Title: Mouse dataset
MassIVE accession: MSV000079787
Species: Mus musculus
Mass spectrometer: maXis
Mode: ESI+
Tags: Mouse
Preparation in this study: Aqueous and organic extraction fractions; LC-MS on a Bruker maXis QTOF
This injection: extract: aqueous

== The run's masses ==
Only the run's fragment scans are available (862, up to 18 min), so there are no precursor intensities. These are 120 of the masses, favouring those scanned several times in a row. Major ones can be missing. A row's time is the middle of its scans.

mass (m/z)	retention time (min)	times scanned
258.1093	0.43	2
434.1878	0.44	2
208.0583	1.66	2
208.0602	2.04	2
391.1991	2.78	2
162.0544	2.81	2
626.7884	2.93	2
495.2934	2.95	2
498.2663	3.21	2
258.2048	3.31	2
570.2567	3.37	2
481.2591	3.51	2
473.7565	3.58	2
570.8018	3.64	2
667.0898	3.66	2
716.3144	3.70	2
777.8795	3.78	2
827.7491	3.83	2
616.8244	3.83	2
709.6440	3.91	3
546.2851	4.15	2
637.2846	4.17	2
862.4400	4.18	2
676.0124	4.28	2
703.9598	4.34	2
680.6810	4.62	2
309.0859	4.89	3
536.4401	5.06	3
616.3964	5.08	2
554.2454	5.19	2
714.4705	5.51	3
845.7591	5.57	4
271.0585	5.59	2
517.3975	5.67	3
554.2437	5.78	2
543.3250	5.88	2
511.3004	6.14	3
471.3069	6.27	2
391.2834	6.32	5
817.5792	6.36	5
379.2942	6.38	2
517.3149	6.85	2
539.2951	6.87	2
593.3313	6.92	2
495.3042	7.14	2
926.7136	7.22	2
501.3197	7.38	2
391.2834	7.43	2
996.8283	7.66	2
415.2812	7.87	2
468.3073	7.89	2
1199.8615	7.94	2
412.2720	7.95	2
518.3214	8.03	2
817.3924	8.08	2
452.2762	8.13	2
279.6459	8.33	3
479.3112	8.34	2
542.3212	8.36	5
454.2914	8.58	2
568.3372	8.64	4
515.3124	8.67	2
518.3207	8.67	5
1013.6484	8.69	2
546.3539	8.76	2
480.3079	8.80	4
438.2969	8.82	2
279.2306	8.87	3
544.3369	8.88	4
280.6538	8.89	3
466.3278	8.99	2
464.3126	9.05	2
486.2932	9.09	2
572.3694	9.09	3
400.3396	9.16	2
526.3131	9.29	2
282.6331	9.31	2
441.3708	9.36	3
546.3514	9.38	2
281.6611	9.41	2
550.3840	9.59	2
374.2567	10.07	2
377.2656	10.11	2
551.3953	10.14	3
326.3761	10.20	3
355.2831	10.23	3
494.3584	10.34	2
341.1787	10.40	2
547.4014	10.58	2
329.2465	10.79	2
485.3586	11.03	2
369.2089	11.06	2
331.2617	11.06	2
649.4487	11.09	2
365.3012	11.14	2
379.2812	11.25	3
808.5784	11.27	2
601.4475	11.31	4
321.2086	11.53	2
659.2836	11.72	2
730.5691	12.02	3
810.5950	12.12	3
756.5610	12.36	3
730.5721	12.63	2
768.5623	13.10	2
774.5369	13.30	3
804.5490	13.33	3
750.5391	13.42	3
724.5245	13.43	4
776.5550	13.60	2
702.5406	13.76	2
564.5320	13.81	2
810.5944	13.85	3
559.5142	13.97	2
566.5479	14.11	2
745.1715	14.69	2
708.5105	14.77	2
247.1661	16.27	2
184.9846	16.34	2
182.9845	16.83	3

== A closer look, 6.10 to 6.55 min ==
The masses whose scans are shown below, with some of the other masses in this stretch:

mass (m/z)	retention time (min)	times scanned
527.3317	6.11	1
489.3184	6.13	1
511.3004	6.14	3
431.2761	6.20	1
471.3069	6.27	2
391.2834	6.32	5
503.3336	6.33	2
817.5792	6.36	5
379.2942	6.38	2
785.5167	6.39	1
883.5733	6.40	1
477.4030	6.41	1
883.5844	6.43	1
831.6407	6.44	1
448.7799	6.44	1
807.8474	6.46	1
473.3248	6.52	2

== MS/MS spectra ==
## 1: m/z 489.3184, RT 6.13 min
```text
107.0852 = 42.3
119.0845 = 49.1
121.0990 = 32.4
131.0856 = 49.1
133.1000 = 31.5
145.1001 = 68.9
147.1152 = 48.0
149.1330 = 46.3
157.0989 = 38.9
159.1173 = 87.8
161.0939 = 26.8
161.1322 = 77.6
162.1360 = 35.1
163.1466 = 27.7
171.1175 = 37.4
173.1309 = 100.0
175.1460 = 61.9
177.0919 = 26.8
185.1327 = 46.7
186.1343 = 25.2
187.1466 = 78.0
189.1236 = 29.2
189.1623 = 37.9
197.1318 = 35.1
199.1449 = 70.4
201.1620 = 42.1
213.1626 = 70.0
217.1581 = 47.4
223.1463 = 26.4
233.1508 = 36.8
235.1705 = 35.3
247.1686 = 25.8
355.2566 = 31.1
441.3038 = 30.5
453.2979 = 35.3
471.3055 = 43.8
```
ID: Likely formula C29H44O6 ([M+H]+, ion C29H45O6+).
Assigned peaks: 107.0852 C8H11+; 119.0845 C9H11+; 131.0856 C10H11+; 133.1000 C10H13+; 145.1001 C11H13+; 147.1152 C11H15+; 149.1330 C11H17+; 159.1173 C12H15+; 161.1322 C12H17+; 163.1466 C12H19+; 171.1175 C13H15+; 173.1309 C13H17+; 177.0919 C11H13O2+; 185.1327 C14H17+; 187.1466 C14H19+; 189.1623 C14H21+; 197.1318 C15H17+; 201.1620 C15H21+; 213.1626 C16H21+; 217.1581 C15H21O+; 223.1463 C17H19+; 247.1686 C16H23O2+; 453.2979 C29H41O4+ (2 H2O lost)

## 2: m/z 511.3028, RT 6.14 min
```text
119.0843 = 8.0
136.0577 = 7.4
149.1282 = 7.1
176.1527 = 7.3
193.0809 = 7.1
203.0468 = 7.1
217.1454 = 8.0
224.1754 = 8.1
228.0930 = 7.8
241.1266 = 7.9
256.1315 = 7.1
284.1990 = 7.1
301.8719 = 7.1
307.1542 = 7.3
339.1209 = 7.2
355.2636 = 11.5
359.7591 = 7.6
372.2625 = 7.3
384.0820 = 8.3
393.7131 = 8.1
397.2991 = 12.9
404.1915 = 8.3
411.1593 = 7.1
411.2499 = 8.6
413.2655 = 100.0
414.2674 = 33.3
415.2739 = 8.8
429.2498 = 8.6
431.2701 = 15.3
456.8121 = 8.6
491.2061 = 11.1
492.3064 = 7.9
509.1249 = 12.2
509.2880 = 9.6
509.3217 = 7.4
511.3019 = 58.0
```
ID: Appears at about the same time as scan 1, and together they fit one molecule, C29H44O6, as [M+H]+ there and [M+Na]+ here. The ion is then C29H44NaO6+.
Assigned peaks: 119.0843 C9H11+; 307.1542 C17H23O5+; 339.1209 C18H20NaO5+ (C11H24O lost); 355.2636 C24H35O2+ (C5H9NaO4 lost); 511.3019 C29H44NaO6+ precursor

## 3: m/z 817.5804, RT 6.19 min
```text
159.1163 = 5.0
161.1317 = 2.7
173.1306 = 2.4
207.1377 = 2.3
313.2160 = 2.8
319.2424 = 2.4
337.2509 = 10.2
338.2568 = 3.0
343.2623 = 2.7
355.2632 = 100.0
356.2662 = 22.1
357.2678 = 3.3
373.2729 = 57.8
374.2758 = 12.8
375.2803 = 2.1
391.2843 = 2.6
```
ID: The ion is C48H81O10+. Likely class: Steroids and steroid derivatives.
Assigned peaks: 159.1163 C12H15+; 337.2509 C24H33O+; 355.2632 C24H35O2+; 373.2729 C24H37O3+

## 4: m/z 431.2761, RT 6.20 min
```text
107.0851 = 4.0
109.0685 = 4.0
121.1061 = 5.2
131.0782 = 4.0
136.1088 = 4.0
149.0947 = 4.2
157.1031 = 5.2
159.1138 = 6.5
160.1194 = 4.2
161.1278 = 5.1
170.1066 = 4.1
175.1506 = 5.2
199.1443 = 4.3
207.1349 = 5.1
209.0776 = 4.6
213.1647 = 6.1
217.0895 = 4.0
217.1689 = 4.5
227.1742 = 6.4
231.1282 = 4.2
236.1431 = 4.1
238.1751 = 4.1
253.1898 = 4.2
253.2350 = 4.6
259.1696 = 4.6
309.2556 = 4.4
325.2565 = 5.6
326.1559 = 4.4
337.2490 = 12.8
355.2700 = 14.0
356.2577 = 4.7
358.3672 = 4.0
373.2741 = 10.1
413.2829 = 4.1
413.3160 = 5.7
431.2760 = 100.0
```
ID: Best ion formula, uncertain: C24H40NaO5+.

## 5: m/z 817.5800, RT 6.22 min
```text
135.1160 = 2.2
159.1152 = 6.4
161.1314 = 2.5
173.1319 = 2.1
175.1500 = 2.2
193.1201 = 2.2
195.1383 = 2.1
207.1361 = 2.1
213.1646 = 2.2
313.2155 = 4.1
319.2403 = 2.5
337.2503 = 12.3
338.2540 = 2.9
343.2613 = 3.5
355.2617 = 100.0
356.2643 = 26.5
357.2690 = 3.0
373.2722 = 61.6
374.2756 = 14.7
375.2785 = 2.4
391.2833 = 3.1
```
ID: The ion is C48H81O10+. Likely class: Steroids and steroid derivatives.
Assigned peaks: 159.1152 C12H15+; 313.2155 C21H29O2+; 337.2503 C24H33O+; 355.2617 C24H35O2+; 373.2722 C24H37O3+

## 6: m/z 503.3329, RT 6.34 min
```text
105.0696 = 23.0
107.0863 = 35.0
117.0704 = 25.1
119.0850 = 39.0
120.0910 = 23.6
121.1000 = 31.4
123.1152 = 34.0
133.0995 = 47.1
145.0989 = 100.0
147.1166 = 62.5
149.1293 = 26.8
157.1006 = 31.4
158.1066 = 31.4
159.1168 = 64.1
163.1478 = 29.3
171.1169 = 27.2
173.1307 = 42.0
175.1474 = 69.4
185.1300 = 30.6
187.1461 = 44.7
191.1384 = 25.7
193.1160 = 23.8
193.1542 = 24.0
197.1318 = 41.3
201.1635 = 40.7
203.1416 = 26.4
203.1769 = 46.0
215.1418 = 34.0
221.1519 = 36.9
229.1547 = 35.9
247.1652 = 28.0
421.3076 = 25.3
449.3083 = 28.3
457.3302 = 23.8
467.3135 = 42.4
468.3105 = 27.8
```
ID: The ion is C30H47O6+. Likely class: Prenol lipids.
Assigned peaks: 105.0696 C8H9+; 107.0863 C8H11+; 117.0704 C9H9+; 119.0850 C9H11+; 121.1000 C9H13+; 147.1166 C11H15+; 157.1006 C12H13+; 159.1168 C12H15+; 163.1478 C12H19+; 171.1169 C13H15+; 173.1307 C13H17+; 175.1474 C13H19+; 197.1318 C15H17+; 201.1635 C15H21+; 203.1416 C14H19O+; 215.1418 C15H19O+; 221.1519 C14H21O2+; 421.3076 C29H41O2+; 457.3302 C29H45O4+ (CH2O2 lost); 467.3135 C30H43O4+ (2 H2O lost)

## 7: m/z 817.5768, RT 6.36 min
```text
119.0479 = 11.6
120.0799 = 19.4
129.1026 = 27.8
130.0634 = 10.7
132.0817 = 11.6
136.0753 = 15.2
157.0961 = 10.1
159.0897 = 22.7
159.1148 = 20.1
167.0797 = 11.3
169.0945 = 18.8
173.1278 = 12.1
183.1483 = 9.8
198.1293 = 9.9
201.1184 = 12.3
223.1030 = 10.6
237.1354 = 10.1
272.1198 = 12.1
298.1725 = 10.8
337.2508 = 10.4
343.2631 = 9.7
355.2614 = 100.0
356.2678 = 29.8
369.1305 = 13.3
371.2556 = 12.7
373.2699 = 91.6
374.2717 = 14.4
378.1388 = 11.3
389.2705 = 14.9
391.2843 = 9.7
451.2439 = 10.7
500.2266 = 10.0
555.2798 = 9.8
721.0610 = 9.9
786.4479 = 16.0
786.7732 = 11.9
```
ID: Low-mass fragments fit 129.1026 C6H13N2O+, 120.0799 C8H10N+. Often a marker: 120.0799 (phenylalanine immonium); isomers are possible.

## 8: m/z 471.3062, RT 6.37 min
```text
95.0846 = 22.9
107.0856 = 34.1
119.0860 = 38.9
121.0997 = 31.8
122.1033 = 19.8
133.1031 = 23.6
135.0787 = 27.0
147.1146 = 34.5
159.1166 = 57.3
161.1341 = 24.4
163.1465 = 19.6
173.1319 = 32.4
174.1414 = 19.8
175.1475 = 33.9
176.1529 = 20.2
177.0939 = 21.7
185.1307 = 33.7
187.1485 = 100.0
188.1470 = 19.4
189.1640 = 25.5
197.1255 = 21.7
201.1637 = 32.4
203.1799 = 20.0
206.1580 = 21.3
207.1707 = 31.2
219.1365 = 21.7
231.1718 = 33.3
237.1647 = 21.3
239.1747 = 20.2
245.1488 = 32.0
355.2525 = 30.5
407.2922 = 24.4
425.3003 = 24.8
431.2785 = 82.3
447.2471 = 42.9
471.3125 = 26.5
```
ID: Best ion formula, uncertain: C29H43O5+. This scan alone may not settle the call.
Assigned peaks: 95.0846 C7H11+; 107.0856 C8H11+; 119.0860 C9H11+; 121.0997 C9H13+; 159.1166 C12H15+; 163.1465 C12H19+; 173.1319 C13H17+; 175.1475 C13H19+; 185.1307 C14H17+; 187.1485 C14H19+; 189.1640 C14H21+; 201.1637 C15H21+; 203.1799 C15H23+; 219.1365 C14H19O2+; 237.1647 C18H21+; 407.2922 C28H39O2+ (CH2O2 + H2O lost); 431.2785 C26H39O5+ (C3H4 lost); 471.3125 C29H43O5+ precursor

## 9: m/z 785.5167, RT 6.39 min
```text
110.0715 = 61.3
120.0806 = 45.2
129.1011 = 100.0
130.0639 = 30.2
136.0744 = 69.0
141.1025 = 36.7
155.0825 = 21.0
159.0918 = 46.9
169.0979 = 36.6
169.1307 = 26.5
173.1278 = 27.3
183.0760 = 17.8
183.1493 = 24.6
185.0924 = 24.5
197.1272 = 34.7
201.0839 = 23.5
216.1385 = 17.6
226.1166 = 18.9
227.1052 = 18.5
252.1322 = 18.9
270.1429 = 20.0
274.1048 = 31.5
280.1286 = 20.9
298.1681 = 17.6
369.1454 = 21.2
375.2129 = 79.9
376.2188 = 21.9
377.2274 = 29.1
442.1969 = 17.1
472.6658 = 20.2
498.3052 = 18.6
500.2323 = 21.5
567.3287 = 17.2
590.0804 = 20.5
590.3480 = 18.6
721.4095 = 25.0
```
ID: Low-mass fragments fit 141.1025 C7H13N2O+, 120.0806 C8H10N+. Often a marker: 120.0806 (phenylalanine immonium); isomers are possible.

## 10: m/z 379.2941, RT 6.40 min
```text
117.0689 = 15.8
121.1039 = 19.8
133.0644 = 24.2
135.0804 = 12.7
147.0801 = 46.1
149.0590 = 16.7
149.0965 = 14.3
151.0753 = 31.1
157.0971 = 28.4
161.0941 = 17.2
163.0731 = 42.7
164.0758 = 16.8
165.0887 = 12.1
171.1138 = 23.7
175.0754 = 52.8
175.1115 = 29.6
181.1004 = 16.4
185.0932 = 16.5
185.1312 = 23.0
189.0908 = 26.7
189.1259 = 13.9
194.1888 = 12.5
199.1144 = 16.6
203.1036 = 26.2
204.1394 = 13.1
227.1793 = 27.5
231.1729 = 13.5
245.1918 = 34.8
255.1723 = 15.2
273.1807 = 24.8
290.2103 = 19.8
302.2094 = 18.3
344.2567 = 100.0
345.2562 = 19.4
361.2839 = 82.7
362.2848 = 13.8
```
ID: Best ion formula, uncertain: C22H39N2O3+.
Assigned peaks: 117.0689 C9H9+; 133.0644 C9H9O+; 135.0804 C9H11O+; 147.0801 C10H11O+; 149.0590 C9H9O2+; 149.0965 C10H13O+; 151.0753 C9H11O2+; 157.0971 C7H13N2O2+; 175.0754 C11H11O2+; 175.1115 C12H15O+; 181.1004 C14H13+; 185.1312 C14H17+; 189.0908 C12H13O2+; 189.1259 C13H17O+ (C9H22N2O2 lost); 194.1888 C13H24N+ (C9H15NO3 lost); 231.1729 C16H23O+ (C6H16N2O2 lost); 290.2103 C18H28NO2+ (C4H11NO lost); 302.2094 C19H28NO2+; 344.2567 C22H34NO2+ (H2O + NH3 lost); 361.2839 C22H37N2O2+ (H2O lost)

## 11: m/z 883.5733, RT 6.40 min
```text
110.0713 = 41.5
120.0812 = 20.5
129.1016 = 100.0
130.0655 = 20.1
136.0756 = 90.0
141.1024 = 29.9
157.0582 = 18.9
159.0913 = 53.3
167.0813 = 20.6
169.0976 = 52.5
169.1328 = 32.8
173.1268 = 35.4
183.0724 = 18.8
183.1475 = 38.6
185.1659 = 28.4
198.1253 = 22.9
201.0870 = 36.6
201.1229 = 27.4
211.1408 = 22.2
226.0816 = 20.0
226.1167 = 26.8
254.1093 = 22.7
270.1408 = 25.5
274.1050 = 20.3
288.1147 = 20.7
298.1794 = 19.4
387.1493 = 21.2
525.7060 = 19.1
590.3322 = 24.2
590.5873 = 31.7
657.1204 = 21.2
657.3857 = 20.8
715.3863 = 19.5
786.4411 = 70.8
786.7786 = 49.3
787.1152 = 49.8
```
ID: Low-mass fragments fit 141.1024 C7H13N2O+, 130.0655 C9H8N+, 120.0812 C8H10N+. Often a marker: 130.0655 (indole methylene), 120.0812 (phenylalanine immonium); isomers are possible.

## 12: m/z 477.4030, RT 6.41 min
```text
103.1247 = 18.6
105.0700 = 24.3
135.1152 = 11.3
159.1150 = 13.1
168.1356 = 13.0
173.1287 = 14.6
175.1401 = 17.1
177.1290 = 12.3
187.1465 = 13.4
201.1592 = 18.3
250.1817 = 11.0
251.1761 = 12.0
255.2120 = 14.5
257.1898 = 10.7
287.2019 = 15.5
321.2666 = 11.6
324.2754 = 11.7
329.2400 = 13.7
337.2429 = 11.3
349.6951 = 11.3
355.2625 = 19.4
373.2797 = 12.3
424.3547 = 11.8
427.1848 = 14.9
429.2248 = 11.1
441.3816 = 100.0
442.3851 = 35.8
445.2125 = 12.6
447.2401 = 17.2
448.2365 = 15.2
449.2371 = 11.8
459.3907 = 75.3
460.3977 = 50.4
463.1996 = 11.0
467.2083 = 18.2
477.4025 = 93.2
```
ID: Best ion formula, uncertain: C29H53N2O3+.

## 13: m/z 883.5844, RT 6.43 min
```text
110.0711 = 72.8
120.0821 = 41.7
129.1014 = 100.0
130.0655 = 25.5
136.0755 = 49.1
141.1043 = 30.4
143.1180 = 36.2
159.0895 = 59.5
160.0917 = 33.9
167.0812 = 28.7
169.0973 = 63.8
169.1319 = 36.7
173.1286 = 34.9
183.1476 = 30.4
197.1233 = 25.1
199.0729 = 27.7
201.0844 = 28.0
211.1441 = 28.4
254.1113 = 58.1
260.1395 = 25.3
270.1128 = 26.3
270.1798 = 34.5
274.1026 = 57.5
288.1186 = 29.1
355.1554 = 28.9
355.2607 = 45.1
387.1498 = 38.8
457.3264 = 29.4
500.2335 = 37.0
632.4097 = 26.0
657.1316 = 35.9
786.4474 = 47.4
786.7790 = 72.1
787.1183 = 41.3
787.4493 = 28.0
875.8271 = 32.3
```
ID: Low-mass fragments fit 143.1180 C7H15N2O+, 130.0655 C9H8N+. Often a marker: 130.0655 (indole methylene); isomers are possible.

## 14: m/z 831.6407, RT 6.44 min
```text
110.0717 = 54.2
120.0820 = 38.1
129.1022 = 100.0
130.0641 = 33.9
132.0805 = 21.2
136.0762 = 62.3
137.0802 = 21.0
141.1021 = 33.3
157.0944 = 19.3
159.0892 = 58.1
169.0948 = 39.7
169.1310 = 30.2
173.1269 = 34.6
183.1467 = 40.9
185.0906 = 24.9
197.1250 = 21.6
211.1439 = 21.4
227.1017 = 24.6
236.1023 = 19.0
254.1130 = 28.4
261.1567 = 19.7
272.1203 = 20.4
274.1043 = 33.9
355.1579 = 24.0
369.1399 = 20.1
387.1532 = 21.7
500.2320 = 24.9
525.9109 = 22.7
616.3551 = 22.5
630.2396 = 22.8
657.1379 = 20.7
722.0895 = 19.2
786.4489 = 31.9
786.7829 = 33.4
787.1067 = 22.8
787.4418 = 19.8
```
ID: Low-mass fragments fit 136.0762 C8H10NO+, 132.0805 C9H10N+. Often a marker: 136.0762 (tyrosine immonium); isomers are possible.

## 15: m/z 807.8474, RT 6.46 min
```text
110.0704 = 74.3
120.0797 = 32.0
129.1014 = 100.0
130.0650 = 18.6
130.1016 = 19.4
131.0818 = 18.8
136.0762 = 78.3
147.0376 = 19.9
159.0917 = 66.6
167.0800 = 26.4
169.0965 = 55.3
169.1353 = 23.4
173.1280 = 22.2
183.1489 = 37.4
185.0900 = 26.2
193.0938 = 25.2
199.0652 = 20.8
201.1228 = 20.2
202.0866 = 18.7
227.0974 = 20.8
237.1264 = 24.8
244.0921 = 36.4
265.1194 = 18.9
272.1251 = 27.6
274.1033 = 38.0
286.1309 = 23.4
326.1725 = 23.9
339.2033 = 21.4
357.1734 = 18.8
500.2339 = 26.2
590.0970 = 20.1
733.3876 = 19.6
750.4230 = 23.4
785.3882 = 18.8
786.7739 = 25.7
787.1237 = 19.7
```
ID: Low-mass fragments fit 136.0762 C8H10NO+, 130.0650 C9H8N+, 110.0704 C5H8N3+. Often a marker: 136.0762 (tyrosine immonium), 130.0650 (indole methylene), 110.0704 (histidine immonium); isomers are possible.

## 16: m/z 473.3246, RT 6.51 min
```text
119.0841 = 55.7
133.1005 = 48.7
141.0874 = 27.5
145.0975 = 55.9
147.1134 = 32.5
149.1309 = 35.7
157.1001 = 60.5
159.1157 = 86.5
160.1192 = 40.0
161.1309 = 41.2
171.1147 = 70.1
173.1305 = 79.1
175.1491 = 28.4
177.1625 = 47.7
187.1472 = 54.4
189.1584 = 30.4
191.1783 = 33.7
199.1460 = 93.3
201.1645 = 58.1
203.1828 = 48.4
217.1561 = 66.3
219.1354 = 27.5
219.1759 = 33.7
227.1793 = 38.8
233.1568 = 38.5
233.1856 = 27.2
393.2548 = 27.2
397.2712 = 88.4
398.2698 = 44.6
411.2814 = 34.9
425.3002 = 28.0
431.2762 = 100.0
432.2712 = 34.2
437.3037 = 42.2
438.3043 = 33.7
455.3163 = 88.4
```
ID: Best ion formula, uncertain: C29H45O5+. Some main peaks are unassigned, so the spectrum may be mixed.

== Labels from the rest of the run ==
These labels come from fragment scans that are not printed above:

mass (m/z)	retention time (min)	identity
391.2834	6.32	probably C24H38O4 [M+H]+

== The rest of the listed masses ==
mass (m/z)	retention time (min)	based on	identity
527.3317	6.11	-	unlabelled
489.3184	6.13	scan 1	probably C29H44O6 [M+H]+
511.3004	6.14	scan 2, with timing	probably [M+Na]+ of the molecule that gives 489.3184 (C29H44O6)
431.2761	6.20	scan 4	tentatively C24H40NaO5+
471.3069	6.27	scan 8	tentatively C29H43O5+
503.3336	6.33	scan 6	C30H47O6+
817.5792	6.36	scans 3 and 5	C48H81O10+
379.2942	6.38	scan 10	tentatively C22H39N2O3+
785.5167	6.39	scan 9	unlabelled
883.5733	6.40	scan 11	unlabelled
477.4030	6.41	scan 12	tentatively C29H53N2O3+
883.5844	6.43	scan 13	unlabelled
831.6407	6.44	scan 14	unlabelled
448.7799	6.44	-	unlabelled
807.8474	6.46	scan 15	unlabelled
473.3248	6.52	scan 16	tentatively C29H45O5+ (the spectrum may be mixed)

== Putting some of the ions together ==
- At 6.13 min, 2 masses probably come from one molecule, C29H44O6: 489.3184 [M+H]+ and 511.3004 [M+Na]+.